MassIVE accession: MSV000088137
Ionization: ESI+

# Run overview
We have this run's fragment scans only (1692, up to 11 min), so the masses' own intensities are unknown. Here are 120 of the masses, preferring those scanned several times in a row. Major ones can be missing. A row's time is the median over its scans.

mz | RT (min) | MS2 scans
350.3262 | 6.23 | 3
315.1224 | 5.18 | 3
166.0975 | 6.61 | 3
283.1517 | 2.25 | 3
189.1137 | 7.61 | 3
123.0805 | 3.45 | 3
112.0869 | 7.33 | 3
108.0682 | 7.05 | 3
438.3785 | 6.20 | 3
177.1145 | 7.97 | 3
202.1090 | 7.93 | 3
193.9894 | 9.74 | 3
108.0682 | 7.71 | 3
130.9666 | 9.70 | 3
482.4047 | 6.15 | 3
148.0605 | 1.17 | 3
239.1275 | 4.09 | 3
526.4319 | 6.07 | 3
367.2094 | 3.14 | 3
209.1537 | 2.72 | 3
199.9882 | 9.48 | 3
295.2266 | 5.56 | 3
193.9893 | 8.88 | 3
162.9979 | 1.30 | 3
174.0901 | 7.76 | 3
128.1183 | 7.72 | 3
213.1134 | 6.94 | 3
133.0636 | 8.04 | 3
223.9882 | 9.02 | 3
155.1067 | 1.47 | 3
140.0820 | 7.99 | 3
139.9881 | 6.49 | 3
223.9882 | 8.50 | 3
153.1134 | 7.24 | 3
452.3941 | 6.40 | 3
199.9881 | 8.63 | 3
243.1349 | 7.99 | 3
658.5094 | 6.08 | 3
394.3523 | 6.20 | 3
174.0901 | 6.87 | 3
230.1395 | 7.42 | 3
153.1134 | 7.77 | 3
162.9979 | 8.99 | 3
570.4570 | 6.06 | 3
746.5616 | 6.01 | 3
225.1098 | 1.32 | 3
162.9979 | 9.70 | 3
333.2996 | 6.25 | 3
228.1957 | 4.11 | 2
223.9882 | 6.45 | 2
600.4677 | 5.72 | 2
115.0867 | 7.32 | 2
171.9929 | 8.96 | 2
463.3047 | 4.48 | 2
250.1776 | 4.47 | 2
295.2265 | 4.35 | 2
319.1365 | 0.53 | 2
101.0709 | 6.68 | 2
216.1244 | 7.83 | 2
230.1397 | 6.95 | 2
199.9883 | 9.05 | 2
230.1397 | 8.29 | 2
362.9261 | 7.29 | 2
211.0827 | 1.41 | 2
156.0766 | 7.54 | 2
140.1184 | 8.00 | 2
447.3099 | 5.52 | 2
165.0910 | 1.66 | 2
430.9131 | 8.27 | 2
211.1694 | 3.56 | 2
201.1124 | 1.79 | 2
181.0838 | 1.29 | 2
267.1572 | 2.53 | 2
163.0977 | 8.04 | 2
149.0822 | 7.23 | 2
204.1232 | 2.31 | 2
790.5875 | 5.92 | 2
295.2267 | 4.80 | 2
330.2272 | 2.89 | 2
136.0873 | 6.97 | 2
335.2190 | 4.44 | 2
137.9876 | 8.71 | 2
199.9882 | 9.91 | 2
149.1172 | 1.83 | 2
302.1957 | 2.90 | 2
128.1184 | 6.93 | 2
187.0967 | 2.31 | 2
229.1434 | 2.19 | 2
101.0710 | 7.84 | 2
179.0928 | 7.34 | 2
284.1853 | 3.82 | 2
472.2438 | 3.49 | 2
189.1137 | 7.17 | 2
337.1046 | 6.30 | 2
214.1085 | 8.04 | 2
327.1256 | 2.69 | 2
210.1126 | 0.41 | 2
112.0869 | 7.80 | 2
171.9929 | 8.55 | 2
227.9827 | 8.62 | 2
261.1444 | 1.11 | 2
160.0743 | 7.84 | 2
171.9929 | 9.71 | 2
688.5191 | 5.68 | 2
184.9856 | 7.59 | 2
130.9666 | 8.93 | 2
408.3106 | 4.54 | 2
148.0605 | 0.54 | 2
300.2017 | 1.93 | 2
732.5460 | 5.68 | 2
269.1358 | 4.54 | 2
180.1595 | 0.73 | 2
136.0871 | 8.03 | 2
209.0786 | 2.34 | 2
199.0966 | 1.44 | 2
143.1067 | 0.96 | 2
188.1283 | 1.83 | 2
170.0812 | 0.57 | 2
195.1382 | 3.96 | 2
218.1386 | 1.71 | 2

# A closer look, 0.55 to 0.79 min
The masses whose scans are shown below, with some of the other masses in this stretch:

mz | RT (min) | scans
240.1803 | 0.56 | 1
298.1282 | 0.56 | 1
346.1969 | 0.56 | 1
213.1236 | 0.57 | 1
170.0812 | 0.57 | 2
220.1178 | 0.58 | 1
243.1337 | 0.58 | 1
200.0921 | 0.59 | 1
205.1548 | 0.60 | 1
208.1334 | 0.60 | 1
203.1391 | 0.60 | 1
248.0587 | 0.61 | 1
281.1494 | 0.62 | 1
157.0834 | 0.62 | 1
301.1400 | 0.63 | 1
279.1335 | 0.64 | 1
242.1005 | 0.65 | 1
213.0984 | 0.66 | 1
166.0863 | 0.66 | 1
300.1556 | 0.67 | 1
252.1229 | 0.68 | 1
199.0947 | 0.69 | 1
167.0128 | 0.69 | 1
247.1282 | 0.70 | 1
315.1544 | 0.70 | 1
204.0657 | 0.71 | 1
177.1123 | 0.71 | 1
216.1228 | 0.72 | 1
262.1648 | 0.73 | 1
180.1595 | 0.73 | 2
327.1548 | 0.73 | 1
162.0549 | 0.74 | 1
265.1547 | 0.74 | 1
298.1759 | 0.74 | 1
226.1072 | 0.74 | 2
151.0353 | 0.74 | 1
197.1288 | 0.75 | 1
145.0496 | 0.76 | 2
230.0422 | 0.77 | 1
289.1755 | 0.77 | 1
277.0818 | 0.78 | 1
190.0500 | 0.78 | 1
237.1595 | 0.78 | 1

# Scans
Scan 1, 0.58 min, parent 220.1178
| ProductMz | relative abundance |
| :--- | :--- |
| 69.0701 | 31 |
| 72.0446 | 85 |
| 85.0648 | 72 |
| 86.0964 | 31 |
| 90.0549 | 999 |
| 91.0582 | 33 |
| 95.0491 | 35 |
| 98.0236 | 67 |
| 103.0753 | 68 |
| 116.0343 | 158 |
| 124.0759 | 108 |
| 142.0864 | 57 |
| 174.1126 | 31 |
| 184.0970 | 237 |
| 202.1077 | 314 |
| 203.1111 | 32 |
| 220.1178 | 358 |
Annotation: [M+H]+ of pantothenic acid (C9H17NO5); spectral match. CC(C)(CO)C(O)C(=O)NCCC(=O)O Isomers are not excluded. Class: Organic oxygen compounds > Organooxygen compounds.

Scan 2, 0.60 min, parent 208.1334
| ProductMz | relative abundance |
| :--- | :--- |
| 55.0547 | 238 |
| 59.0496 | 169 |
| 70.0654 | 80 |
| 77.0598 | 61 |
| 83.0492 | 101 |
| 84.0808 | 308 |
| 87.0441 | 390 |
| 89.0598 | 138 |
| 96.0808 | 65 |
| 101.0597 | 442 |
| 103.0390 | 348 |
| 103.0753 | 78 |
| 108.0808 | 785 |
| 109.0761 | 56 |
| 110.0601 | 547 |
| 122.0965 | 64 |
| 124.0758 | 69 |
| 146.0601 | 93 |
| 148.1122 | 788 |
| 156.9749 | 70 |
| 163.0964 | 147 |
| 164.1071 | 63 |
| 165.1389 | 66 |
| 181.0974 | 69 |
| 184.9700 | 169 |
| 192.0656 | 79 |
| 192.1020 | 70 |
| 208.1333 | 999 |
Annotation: Ion formula C12H18NO2+; adduct and structure open.

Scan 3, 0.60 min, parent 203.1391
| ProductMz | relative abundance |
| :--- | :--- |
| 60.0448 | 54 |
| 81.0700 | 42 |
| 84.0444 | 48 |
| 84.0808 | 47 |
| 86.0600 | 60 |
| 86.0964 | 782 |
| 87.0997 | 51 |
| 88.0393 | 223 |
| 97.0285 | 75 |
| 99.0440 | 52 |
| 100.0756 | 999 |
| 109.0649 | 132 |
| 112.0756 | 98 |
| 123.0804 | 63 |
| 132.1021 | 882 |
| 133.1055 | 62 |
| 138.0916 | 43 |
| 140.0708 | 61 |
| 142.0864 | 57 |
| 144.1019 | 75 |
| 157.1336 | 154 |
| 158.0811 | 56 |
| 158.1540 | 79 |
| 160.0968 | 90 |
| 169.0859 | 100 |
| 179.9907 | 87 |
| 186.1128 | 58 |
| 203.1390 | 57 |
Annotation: C9H19N2O3+; most likely C9H18N2O3 as [M+H]+. No structure assigned. Class: Carboxylic acids and derivatives.
Possible structures for C9H18N2O3 [M+H]+ (probability):
- Ala-Leu, CC(C)CC(NC(=O)C(C)N)C(=O)O (11%)
- Ala-Ile, CCC(C)C(NC(=O)C(C)N)C(=O)O (8%)
- none of these (81%)

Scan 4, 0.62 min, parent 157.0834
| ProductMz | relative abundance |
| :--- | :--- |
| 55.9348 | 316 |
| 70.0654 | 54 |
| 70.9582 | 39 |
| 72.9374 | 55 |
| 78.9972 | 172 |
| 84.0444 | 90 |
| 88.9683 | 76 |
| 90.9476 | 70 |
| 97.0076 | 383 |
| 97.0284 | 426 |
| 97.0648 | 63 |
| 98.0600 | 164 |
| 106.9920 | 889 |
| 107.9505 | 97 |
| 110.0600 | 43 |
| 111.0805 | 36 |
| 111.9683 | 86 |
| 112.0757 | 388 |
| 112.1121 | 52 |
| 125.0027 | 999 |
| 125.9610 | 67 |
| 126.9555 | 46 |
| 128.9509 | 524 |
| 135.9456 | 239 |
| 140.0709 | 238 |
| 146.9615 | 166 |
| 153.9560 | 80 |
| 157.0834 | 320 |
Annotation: Tentative composition C6H14NaO3+. A better scan would help confirm this. Some main peaks are unassigned, so the spectrum may be mixed.

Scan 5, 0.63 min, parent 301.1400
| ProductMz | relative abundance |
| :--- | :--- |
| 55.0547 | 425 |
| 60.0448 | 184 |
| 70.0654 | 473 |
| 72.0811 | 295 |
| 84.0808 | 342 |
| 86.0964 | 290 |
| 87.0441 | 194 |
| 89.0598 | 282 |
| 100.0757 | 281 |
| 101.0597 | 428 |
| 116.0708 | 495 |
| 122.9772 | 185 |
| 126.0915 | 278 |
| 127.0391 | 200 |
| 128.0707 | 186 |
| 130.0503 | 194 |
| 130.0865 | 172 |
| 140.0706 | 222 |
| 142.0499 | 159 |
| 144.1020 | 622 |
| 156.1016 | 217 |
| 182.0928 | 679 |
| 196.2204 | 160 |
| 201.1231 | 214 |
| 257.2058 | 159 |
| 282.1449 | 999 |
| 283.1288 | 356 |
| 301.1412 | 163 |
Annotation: Losses from the precursor: H2O to 283.1288. Tentative composition C13H21N2O6+. A better scan would help confirm this.

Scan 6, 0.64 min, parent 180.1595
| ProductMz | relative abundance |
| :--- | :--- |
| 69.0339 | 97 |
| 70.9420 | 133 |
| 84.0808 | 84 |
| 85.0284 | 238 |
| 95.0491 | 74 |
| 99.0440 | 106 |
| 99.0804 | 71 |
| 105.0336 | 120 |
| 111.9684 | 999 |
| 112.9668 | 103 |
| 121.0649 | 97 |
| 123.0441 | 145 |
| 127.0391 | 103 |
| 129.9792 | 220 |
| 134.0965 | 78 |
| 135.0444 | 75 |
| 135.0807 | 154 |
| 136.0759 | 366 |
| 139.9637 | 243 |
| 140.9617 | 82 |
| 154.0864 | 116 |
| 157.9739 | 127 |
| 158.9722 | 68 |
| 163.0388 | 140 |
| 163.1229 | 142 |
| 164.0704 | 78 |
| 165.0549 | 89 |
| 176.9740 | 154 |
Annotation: Reads as inorganic or metal-containing ion. A better scan would help confirm this.

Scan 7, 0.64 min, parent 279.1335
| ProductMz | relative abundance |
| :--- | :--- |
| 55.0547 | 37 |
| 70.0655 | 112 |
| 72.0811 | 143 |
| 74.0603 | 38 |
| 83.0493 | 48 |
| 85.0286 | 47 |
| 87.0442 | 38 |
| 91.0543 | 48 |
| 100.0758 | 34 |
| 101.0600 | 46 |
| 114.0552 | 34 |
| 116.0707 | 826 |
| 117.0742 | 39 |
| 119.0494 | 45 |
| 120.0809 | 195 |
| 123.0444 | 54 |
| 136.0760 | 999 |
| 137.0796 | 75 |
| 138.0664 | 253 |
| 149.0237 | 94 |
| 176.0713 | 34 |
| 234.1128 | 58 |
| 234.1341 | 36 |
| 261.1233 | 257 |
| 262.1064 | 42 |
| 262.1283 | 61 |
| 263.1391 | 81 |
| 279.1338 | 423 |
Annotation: Formula C14H18N2O4, ion [M+H]+. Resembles tyrosyl-proline (c1(O)ccc(CC(N)C(=O)N2CCCC2C(=O)O)cc1) but not peak for peak; possibly an isomer. Belongs to Carboxylic acids and derivatives.

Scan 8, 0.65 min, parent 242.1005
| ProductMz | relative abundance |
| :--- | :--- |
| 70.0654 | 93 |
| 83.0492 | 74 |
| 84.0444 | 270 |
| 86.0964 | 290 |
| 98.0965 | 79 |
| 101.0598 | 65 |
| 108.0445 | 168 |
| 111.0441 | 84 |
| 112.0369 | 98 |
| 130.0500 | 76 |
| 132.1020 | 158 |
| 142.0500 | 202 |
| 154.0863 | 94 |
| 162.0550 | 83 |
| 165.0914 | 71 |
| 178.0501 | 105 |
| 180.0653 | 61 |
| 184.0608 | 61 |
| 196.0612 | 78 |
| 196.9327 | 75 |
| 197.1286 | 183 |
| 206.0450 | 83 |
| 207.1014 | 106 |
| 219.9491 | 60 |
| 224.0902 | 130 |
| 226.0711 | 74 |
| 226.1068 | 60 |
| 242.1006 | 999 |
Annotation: Comes out with scan 1, and the two masses fit one molecule, C9H17NO5, as [M+H]+ there and [M+Na]+ here. Losses from the precursor: H2O to 224.0902. Tentatively pantothenic acid, CC(C)(CO)C(O)C(=O)NCCC(=O)O (C9H17NO5, [M+Na]+). A better scan would help confirm this.
Possible structures for C9H17NO5 [M+Na]+ (probability):
- pantothenic acid, CC(C)(CO)C(O)C(=O)NCCC(=O)O (51%)
- none of these (49%)

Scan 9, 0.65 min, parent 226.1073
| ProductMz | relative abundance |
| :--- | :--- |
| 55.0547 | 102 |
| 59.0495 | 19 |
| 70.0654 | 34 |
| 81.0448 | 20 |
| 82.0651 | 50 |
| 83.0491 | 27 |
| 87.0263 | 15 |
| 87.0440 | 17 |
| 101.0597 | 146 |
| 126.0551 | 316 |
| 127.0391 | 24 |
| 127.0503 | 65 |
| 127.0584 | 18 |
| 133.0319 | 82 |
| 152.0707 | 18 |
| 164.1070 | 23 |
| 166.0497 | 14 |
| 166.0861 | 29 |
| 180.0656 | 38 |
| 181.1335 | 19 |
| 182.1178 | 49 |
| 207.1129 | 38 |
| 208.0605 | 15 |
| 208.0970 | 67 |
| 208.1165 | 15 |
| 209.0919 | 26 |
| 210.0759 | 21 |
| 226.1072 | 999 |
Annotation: Ion formula C11H16NO4+; adduct and structure open.

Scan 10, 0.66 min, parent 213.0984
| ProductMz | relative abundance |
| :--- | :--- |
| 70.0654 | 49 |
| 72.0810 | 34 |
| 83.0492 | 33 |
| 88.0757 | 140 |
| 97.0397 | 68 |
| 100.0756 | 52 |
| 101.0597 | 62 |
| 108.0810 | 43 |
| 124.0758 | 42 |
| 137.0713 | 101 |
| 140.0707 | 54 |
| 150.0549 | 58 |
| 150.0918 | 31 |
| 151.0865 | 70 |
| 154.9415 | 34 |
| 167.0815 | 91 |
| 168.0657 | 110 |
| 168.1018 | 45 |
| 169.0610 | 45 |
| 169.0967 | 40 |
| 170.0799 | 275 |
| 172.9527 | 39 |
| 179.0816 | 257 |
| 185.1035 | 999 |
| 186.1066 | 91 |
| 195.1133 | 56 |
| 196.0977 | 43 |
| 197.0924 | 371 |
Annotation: C8H13N4O3+; most likely C8H12N4O3 as [M+H]+. No structure assigned.
Possible structures for C8H12N4O3 [M+H]+ (probability):
- CN(C=O)c1c(N)n(C)c(=O)n(C)c1=O (48%)
- none of these (52%)

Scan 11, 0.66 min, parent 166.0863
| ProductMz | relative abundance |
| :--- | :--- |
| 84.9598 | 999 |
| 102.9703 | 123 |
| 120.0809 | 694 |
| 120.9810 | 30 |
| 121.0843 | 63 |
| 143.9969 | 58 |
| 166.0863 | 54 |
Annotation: Losses from the precursor: CH2O2 to 120.0809. Likely Phenylalanine, NC(Cc1ccccc1)C(=O)O (C9H11NO2, [M+H]+). Some main peaks are unassigned, so the spectrum may be mixed.

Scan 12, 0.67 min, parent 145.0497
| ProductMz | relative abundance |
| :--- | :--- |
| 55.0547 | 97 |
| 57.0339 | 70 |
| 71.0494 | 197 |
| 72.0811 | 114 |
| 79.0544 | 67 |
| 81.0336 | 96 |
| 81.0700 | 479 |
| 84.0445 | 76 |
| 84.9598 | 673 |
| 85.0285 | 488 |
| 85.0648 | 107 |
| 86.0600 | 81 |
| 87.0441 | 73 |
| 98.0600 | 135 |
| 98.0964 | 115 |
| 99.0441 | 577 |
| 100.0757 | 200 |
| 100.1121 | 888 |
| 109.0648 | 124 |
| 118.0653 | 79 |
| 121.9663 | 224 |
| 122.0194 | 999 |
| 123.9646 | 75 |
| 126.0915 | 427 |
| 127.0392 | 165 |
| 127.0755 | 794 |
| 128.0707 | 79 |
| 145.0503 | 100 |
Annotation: Losses from the precursor: H2O to 127.0392, CH2O2 to 99.0441, C2H4O2 to 85.0285, C2H2O3 to 71.0494. Tentative composition C6H9O4+. Some main peaks are unassigned, so the spectrum may be mixed.

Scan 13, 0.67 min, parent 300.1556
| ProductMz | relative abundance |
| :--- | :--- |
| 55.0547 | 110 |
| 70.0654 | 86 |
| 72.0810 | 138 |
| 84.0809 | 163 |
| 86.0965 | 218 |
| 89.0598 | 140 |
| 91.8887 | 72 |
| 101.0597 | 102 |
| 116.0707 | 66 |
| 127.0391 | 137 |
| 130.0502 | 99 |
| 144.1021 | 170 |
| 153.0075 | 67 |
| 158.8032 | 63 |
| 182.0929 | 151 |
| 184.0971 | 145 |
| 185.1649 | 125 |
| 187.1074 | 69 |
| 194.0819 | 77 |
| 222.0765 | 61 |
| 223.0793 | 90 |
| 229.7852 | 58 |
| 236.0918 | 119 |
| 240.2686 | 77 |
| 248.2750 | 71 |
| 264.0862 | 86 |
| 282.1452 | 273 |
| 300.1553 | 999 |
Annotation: Losses from the precursor: H2O to 282.1452. Tentative composition C13H22N3O5+. A better scan would help confirm this.

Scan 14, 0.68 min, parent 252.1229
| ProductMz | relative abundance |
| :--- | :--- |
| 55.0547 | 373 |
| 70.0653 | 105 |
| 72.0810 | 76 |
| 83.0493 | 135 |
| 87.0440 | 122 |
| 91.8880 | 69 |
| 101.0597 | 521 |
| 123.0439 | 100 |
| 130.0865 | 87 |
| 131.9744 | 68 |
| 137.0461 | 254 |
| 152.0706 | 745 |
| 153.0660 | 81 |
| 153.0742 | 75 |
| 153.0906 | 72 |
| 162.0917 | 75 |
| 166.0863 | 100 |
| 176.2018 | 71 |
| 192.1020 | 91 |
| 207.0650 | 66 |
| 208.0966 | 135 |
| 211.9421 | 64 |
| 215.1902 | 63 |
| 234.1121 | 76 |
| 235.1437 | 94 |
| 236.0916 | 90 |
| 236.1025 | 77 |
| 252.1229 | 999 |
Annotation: Ion formula C13H18NO4+; adduct and structure open.

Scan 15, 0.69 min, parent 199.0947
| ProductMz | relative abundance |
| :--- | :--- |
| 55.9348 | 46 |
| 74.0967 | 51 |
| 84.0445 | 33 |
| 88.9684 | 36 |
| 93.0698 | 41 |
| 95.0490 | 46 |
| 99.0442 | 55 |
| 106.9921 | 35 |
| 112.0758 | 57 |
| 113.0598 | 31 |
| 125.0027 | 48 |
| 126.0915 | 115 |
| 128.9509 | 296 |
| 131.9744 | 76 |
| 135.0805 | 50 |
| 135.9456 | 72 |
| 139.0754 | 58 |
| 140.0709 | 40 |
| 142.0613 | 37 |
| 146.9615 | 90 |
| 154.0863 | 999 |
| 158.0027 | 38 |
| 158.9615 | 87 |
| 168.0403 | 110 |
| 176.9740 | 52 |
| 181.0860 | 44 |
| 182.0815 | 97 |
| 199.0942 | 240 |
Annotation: Tentative composition C8H16NaO4+. Another ion of the same compound would help confirm this. Some main peaks are unassigned, so the spectrum may be mixed.

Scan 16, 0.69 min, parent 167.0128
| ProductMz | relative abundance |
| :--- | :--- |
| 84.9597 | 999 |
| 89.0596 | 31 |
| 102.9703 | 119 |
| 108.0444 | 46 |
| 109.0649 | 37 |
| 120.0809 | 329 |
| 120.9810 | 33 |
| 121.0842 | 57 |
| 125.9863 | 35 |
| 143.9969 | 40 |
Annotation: Likely calcium adduct ion: CaC5H7N2O2+.

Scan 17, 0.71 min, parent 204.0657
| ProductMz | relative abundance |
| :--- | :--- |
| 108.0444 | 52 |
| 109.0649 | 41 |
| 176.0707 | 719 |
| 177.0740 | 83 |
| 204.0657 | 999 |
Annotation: Losses from the precursor: CO to 176.0707. Tentative composition C11H10NO3+.

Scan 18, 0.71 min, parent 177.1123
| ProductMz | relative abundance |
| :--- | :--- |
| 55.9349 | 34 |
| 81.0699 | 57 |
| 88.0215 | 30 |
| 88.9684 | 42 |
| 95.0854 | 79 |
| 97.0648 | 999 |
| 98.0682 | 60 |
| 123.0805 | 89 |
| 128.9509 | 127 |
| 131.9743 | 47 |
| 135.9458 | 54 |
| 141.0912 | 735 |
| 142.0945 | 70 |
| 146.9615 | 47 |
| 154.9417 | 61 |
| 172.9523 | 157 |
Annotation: C8H17O4+; most likely C8H16O4 as [M+H]+. No structure assigned.
Possible structures for C8H16O4 [M+H]+ (probability):
- CC(O)C1(O)CCC(O)OC1C (in silico) (18%)
- 2,3-Dihydropyrenophorolic acid, CC(O)CCC(O)CCC(=O)O (4%)
- none of these (78%)

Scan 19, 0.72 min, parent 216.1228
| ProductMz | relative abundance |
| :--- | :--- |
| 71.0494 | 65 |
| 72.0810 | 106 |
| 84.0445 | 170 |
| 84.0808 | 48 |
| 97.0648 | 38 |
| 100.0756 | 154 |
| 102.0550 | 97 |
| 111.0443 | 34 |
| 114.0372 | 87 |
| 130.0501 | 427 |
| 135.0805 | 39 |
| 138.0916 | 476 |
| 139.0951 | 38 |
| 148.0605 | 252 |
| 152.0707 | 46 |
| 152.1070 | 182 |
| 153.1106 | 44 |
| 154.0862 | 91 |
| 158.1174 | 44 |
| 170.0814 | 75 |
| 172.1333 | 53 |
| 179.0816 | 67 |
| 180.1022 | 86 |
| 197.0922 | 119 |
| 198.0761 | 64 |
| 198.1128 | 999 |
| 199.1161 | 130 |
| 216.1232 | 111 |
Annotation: Losses from the precursor: H2O to 198.1128, CH2O2 + H2O to 152.1070, C5H8 to 148.0605. C10H18NO4+; most likely C10H17NO4 as [M+H]+. No structure assigned.
Possible structures for C10H17NO4 [M+H]+ (probability):
- 2-(cyclopentylamino)pentanedioic acid, O=C(O)CCC(NC1CCCC1)C(=O)O (19%)
- none of these (81%)

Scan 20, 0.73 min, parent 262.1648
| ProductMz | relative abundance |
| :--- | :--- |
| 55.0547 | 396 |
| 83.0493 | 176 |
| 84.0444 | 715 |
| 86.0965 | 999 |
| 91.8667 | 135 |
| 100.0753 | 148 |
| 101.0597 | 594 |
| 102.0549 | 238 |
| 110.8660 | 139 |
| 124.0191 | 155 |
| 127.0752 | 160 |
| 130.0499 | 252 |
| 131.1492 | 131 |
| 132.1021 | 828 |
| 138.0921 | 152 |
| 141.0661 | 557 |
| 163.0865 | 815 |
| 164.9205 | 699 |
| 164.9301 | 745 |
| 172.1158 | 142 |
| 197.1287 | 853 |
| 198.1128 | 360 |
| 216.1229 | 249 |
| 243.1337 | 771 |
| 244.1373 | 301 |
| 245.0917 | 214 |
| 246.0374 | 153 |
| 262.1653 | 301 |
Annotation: Losses from the precursor: C2H6O to 216.1229. Tentative composition C12H24NO5+.

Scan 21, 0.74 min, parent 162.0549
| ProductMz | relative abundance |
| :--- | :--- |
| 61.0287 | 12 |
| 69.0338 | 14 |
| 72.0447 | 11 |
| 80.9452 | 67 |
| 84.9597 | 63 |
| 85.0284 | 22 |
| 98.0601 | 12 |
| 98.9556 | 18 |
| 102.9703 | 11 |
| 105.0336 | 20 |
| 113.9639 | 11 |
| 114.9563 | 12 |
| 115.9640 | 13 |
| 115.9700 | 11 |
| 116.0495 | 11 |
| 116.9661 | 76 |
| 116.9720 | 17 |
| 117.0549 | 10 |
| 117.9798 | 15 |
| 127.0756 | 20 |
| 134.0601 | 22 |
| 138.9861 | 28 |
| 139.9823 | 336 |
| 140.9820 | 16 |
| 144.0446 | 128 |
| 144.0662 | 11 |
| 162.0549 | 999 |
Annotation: Losses from the precursor: H2O to 144.0446. Tentative composition C9H8NO2+.

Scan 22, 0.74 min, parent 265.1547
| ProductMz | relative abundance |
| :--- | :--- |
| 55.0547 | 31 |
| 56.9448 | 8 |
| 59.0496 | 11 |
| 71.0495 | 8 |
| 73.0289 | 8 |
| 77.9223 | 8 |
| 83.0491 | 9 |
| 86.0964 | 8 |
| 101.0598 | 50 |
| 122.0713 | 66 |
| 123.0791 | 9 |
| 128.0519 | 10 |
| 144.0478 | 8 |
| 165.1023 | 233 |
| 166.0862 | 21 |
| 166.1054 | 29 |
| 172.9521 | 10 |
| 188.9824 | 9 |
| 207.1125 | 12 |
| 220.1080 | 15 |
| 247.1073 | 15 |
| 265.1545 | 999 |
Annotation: Ion formula C14H21N2O3+; adduct and structure open.

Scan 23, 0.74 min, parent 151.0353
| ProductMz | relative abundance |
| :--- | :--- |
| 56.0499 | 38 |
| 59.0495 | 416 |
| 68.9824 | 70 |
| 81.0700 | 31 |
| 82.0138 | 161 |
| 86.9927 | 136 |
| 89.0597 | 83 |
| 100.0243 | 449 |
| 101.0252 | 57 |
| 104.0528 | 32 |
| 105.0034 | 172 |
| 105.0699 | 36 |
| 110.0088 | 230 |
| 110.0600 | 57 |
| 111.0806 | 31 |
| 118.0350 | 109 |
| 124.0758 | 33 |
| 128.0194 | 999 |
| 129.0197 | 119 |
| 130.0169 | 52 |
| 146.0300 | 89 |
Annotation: Likely magnesium adduct ion: MgC5H7N2O2+. A better scan would help confirm this.

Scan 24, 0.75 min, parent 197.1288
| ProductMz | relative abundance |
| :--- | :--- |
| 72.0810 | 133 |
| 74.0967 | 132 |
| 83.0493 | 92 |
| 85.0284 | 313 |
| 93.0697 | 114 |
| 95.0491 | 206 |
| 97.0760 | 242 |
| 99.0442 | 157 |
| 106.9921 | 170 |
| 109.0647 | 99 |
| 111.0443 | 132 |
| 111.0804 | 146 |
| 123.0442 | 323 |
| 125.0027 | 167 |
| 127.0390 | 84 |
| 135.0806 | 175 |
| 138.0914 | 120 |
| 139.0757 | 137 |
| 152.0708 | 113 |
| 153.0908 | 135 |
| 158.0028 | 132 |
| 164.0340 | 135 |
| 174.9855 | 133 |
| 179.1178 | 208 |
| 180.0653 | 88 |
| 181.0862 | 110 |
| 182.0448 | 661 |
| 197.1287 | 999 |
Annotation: Losses from the precursor: H2O to 179.1178, C2H7N to 152.0708. Tentative composition C10H17N2O2+. A better scan would help confirm this.

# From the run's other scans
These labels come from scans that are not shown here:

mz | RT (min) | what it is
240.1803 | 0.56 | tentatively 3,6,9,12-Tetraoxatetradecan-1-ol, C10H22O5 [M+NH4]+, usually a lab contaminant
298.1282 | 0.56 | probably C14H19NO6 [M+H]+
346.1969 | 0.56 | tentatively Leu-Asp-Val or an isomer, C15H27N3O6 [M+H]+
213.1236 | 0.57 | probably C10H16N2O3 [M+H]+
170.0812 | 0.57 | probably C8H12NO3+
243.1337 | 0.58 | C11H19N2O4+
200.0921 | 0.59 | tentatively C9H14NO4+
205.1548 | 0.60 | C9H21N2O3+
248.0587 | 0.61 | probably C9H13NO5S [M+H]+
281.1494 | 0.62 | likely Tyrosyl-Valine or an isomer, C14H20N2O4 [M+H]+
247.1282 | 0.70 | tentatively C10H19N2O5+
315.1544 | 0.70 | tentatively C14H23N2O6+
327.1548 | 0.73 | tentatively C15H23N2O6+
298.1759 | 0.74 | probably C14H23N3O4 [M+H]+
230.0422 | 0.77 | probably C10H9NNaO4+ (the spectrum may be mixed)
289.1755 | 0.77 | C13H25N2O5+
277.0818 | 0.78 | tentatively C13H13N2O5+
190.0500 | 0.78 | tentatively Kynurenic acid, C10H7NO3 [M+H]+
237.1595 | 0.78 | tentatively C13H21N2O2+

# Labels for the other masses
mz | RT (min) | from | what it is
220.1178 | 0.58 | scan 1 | putatively pantothenic acid, C9H17NO5 [M+H]+
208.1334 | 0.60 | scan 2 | C12H18NO2+
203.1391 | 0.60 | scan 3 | probably C9H18N2O3 [M+H]+
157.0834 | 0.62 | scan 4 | tentatively C6H14NaO3+ (the spectrum may be mixed)
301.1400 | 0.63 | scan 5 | tentatively C13H21N2O6+
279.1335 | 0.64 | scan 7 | tentatively tyrosyl-proline or an isomer, C14H18N2O4 [M+H]+
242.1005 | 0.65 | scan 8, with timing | probably [M+Na]+ of the molecule that gives 220.1178 (putatively pantothenic acid)
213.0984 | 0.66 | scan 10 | probably C8H12N4O3 [M+H]+
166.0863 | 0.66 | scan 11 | likely Phenylalanine, C9H11NO2 [M+H]+ (the spectrum may be mixed)
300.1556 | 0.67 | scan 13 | tentatively C13H22N3O5+
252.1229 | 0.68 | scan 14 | C13H18NO4+
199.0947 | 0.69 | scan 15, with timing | probably [M+Na]+ of the molecule that gives 177.1123 (C8H16O4)
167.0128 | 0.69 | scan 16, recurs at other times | probably a calcium adduct ion (perhaps background, or a peak's tail)
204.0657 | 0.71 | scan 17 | tentatively C11H10NO3+
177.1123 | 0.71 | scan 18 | probably C8H16O4 [M+H]+
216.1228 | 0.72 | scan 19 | probably C10H17NO4 [M+H]+
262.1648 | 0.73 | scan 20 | tentatively C12H24NO5+
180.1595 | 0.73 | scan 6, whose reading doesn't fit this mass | unknown
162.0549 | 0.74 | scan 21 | tentatively C9H8NO2+
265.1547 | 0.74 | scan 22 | C14H21N2O3+
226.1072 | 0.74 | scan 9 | C11H16NO4+
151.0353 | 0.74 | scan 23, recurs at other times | probably a magnesium adduct ion (perhaps background, or a peak's tail)
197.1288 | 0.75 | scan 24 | tentatively C10H17N2O2+
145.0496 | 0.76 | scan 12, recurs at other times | tentatively C6H9O4+ (the spectrum may be mixed) (perhaps background, or a peak's tail)

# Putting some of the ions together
- At 0.58 min, 2 masses probably come from one molecule, putatively pantothenic acid (C9H17NO5): 220.1178 [M+H]+ and 242.1005 [M+Na]+.
- At 0.71 min, 2 masses probably come from one molecule, C8H16O4: 177.1123 [M+H]+ and 199.0947 [M+Na]+.